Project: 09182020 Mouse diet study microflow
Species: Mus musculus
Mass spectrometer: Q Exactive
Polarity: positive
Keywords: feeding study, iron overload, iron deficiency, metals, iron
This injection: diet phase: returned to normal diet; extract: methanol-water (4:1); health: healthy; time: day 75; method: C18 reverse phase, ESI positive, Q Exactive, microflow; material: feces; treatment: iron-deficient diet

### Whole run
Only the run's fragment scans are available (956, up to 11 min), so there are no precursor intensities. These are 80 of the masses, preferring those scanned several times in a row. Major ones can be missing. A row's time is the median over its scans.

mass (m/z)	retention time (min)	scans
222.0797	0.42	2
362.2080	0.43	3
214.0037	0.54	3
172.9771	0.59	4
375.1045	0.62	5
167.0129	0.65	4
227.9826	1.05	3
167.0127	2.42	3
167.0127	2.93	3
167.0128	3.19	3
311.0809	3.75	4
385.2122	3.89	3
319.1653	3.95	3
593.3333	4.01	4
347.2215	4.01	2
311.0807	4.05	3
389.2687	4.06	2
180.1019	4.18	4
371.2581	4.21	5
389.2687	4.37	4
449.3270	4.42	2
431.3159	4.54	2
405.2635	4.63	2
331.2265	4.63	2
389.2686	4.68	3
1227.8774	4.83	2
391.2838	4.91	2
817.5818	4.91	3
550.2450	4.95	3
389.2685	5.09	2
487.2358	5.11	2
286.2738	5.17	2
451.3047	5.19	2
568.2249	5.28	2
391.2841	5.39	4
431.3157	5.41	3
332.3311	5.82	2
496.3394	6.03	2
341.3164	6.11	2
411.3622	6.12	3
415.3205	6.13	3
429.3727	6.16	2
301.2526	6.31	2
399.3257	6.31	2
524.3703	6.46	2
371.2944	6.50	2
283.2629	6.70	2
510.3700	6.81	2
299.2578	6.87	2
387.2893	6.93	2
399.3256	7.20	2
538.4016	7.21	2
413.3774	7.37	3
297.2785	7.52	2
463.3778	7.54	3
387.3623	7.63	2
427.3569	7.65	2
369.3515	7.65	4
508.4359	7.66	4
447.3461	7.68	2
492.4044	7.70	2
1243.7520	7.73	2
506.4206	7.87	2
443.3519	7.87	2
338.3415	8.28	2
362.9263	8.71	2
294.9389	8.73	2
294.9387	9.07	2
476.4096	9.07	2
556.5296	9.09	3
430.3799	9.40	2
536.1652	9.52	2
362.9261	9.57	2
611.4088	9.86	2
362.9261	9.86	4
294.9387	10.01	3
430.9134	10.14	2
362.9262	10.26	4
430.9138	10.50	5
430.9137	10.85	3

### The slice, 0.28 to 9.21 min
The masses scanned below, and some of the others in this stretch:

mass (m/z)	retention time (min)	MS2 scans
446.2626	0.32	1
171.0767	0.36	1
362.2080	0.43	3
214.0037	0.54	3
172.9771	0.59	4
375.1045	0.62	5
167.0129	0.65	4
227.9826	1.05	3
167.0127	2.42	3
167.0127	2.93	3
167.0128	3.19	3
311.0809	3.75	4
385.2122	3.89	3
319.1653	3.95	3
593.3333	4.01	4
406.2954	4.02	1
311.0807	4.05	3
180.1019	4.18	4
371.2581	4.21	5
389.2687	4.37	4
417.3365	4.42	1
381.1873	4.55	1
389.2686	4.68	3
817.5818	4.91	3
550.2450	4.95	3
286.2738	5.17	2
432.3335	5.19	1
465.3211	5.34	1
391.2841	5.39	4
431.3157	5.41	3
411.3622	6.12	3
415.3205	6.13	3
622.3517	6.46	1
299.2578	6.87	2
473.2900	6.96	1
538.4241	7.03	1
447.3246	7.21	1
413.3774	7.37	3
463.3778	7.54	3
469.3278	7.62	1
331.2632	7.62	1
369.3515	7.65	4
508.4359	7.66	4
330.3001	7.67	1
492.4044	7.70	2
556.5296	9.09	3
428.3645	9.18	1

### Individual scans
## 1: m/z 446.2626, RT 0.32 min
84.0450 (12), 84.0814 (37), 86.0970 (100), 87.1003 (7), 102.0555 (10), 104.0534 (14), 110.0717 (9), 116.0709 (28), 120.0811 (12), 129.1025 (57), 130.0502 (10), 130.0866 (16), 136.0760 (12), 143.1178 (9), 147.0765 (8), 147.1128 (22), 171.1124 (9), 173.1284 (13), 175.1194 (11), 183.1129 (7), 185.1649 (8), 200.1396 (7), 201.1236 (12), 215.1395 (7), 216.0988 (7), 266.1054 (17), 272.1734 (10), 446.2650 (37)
Likely formula C19H35N5O7 ([M+H]+, ion C19H36N5O7+). A better scan would help confirm this.

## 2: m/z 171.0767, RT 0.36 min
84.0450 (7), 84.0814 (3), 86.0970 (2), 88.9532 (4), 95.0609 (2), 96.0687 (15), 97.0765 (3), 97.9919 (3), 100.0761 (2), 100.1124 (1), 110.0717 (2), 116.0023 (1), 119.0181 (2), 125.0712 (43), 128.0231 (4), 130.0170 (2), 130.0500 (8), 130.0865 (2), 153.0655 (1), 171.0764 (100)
[M+H]+ of C7H10N2O3; best candidate, uncertain: 1-methyl-5-imidazolelactic acid, Cn1cncc1CC(O)C(=O)O. Class: Azoles.
Possible structures for C7H10N2O3 [M+H]+ (probability): 1-methyl-5-imidazolelactic acid, Cn1cncc1CC(O)C(=O)O 0.58; other 0.42

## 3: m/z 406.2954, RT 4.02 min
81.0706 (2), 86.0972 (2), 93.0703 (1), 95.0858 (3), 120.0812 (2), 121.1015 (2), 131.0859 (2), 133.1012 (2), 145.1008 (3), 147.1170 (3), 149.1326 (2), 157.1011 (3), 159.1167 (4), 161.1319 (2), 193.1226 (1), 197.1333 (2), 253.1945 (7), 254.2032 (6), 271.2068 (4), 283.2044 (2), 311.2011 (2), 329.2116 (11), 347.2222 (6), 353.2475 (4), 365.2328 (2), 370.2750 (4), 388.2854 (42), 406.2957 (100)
Assigned product ions: 388.2854 C24H38NO3+, 347.2222 C21H31O4+, 329.2116 C21H29O3+. Tentative composition C24H40NO4+.

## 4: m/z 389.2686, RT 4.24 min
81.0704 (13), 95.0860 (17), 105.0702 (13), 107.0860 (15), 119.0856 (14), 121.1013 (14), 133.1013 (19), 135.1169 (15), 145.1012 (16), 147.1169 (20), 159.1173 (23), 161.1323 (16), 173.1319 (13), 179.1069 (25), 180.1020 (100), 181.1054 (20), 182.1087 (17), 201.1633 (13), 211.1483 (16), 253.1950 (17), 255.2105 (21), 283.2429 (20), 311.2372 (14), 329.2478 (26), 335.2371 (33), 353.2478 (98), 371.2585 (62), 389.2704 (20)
Peaks explained: 371.2585 C24H35O3+, 353.2478 C24H33O2+. Ion formula C24H37O4+; adduct and structure open. Class: Steroids and steroid derivatives.

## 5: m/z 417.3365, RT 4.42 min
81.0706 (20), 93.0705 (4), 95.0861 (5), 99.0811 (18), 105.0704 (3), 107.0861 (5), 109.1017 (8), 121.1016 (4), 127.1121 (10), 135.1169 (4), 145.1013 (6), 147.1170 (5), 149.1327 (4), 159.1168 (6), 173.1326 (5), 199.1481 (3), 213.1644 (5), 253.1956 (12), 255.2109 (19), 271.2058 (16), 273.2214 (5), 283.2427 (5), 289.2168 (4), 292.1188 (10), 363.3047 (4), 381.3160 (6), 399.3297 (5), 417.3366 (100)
Mass differences fit 2 H2O to 381.3160, 3 H2O to 363.3047. Fragments with one fitting formula: 159.1168 C12H15+, 145.1013 C11H13+, 127.1121 C8H15O+, 109.1017 C8H13+, 99.0811 C6H11O+.

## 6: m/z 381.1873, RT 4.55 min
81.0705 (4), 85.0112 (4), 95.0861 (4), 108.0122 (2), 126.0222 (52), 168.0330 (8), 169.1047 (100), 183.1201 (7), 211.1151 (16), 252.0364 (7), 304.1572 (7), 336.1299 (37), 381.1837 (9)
Tentative formulas, best first: C16H33N2O4S2+, score 0.55. Top candidate: [M+H]+ of C16H32N2O4S2. Assuming C16H33N2O4S2+: assigned ions: 336.1299 C14H26NO4S2+, 304.1572 C14H26NO4S+, 211.1151 C12H19OS+, 169.1047 C10H17S+, 168.0330 C4H10NO4S+, 126.0222 C2H8NO3S+. Mass differences fit C2H7N to 336.1299.

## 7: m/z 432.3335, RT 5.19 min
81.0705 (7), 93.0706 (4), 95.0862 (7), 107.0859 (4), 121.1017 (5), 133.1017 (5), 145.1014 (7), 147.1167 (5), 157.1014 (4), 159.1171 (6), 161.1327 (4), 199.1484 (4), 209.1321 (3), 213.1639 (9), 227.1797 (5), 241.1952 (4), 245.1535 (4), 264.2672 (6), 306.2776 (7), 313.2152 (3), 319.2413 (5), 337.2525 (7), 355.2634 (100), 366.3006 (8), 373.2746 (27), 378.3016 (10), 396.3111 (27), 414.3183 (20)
Tentative composition C23H46NO6+. A better scan would help confirm this. Much of the strong signal is not assigned to this ion.

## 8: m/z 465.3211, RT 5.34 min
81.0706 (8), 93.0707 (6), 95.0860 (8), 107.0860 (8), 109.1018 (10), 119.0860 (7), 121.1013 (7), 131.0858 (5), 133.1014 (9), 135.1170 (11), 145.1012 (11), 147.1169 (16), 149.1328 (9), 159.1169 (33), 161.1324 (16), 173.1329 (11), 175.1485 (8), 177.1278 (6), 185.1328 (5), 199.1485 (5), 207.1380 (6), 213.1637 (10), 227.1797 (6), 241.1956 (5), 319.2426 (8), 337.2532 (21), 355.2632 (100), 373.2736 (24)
Peaks explained: 373.2736 C24H37O3+, 355.2632 C24H35O2+, 159.1169 C12H15+. Likely formula C27H44O6 ([M+H]+, ion C27H45O6+). Class: Steroids and steroid derivatives.

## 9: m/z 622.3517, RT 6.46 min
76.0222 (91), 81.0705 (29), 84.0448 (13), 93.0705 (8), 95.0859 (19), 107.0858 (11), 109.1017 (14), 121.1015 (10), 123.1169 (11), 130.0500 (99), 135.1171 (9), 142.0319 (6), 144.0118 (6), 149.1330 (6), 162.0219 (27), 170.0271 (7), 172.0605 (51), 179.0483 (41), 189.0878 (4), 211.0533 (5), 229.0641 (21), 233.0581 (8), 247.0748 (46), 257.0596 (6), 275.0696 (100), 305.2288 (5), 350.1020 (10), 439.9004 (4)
Peaks explained: 275.0696 C10H15N2O5S+, 130.0500 C5H8NO3+, 76.0222 C2H6NS+. Likely formula C32H51N3O7S ([M+H]+, ion C32H52N3O7S+).
Possible structures for C32H51N3O7S [M+H]+ (probability): CC(=O)NC(CCC(=O)NC(CS)C(=O)NCC(=O)OCC=C(C)CCC=C(C)CCC=C(C)CCC=C(C)C)C(=O)O (in silico) 0.08; CC(=O)NC(CCC(=O)NC(CSCC=C(C)CCC=C(C)CCC=C(C)CCC=C(C)C)C(=O)NCC(=O)O)C(=O)O (in silico) 0.03; other 0.89

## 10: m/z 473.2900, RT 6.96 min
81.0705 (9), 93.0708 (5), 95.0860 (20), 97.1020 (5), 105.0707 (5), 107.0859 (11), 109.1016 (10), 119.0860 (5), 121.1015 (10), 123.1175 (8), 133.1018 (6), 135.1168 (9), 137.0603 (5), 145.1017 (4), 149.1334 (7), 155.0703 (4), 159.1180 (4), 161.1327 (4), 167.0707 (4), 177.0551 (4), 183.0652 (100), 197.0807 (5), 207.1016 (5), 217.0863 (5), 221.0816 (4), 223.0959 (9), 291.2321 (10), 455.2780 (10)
Assigned ions: 291.2321 C19H31O2+, 183.0652 C9H11O4+, 121.1015 C9H13+, 109.1016 C8H13+, 107.0859 C8H11+, 95.0860 C7H11+. Tentative composition C28H41O6+.

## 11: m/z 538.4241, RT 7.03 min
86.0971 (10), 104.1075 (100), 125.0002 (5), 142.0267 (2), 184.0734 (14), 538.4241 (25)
Assigned ions: 184.0734 C5H15NO4P+, 104.1075 C5H14NO+, 86.0971 C5H12N+. Likely formula C28H60NO6P ([M+H]+, ion C28H61NO6P+). Class: Glycerophospholipids.

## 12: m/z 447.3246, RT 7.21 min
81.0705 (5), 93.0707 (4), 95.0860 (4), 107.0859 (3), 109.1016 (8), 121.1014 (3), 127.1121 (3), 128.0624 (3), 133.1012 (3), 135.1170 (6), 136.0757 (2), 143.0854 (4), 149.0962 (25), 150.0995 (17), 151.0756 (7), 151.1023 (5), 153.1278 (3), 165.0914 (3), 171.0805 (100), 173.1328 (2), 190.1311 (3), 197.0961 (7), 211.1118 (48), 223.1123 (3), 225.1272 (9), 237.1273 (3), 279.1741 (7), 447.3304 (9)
Tentative formulas, best first: C31H43O2+, score 0.86. Fragments with one fitting formula: 151.0756 C9H11O2+, 149.0962 C10H13O+, 135.1170 C10H15+, 109.1016 C8H13+.

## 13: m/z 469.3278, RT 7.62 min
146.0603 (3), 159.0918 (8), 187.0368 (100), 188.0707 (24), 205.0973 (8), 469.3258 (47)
Tentative composition C28H46NaO4+. This ion alone may not settle the call.

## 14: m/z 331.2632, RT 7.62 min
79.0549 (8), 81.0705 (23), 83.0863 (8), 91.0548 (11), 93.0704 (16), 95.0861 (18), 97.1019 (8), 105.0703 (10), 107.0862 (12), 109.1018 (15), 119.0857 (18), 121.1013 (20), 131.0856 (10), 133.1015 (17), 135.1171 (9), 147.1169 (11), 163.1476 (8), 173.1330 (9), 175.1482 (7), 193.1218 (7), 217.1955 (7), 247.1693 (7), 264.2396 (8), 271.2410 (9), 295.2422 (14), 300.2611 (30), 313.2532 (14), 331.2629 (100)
Peaks explained: 121.1013 C9H13+, 95.0861 C7H11+, 81.0705 C6H9+. Ion formula C22H35O2+; adduct and structure open.

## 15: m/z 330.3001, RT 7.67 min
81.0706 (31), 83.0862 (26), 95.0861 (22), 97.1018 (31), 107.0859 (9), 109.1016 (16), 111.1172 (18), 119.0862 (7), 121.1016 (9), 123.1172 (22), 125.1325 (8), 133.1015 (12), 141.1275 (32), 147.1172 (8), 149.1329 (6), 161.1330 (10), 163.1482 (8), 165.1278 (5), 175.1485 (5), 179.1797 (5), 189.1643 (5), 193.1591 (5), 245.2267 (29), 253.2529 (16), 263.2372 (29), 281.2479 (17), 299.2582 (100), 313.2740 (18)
Assigned ions: 299.2582 C18H35O3+, 141.1275 C9H17O+, 97.1018 C7H13+, 81.0706 C6H9+. Likely formula C19H36O3 ([M+NH4]+, ion C19H40NO3+).

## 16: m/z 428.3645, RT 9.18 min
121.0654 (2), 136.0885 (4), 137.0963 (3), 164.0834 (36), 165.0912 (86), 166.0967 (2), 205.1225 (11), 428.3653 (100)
Tentative formulas, best first: C25H51NO2P+, score 0.09.

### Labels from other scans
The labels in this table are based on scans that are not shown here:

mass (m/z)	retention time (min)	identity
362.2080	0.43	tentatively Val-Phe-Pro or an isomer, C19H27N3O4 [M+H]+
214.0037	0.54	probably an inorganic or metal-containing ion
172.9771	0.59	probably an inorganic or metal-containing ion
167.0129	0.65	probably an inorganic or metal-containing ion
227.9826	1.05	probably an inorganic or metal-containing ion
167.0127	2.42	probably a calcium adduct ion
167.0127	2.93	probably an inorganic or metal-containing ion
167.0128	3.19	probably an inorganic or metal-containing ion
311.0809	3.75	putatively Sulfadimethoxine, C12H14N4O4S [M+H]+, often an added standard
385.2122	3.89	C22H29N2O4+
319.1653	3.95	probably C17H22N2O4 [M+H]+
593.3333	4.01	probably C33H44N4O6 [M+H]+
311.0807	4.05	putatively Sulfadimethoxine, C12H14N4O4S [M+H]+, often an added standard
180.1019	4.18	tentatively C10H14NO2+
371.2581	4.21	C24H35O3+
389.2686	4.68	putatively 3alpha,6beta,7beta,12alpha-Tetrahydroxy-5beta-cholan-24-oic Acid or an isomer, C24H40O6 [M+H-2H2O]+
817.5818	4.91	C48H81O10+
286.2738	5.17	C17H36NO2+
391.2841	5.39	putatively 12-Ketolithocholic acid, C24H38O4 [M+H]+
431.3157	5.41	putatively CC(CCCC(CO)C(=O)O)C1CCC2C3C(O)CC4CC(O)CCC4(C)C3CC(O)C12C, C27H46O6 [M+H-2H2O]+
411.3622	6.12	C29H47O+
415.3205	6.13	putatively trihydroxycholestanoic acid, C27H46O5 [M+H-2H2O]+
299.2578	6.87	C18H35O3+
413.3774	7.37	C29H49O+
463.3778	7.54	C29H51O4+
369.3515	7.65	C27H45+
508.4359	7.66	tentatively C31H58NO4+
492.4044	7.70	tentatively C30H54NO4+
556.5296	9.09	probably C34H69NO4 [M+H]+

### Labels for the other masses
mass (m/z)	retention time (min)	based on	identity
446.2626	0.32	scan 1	probably C19H35N5O7 [M+H]+
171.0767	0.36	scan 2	tentatively 1-methyl-5-imidazolelactic acid, C7H10N2O3 [M+H]+
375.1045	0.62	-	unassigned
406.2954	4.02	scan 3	tentatively C24H40NO4+
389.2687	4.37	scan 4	C24H37O4+
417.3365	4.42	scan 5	unassigned
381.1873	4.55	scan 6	unassigned
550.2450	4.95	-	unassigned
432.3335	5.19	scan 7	tentatively C23H46NO6+ (the spectrum may be mixed)
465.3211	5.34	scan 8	probably C27H44O6 [M+H]+
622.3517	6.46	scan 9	probably C32H51N3O7S [M+H]+
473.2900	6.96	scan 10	tentatively C28H41O6+
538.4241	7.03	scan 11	probably C28H60NO6P [M+H]+
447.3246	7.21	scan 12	unassigned
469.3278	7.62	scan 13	tentatively C28H46NaO4+
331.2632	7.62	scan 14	C22H35O2+
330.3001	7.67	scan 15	probably C19H36O3 [M+NH4]+
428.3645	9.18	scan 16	unassigned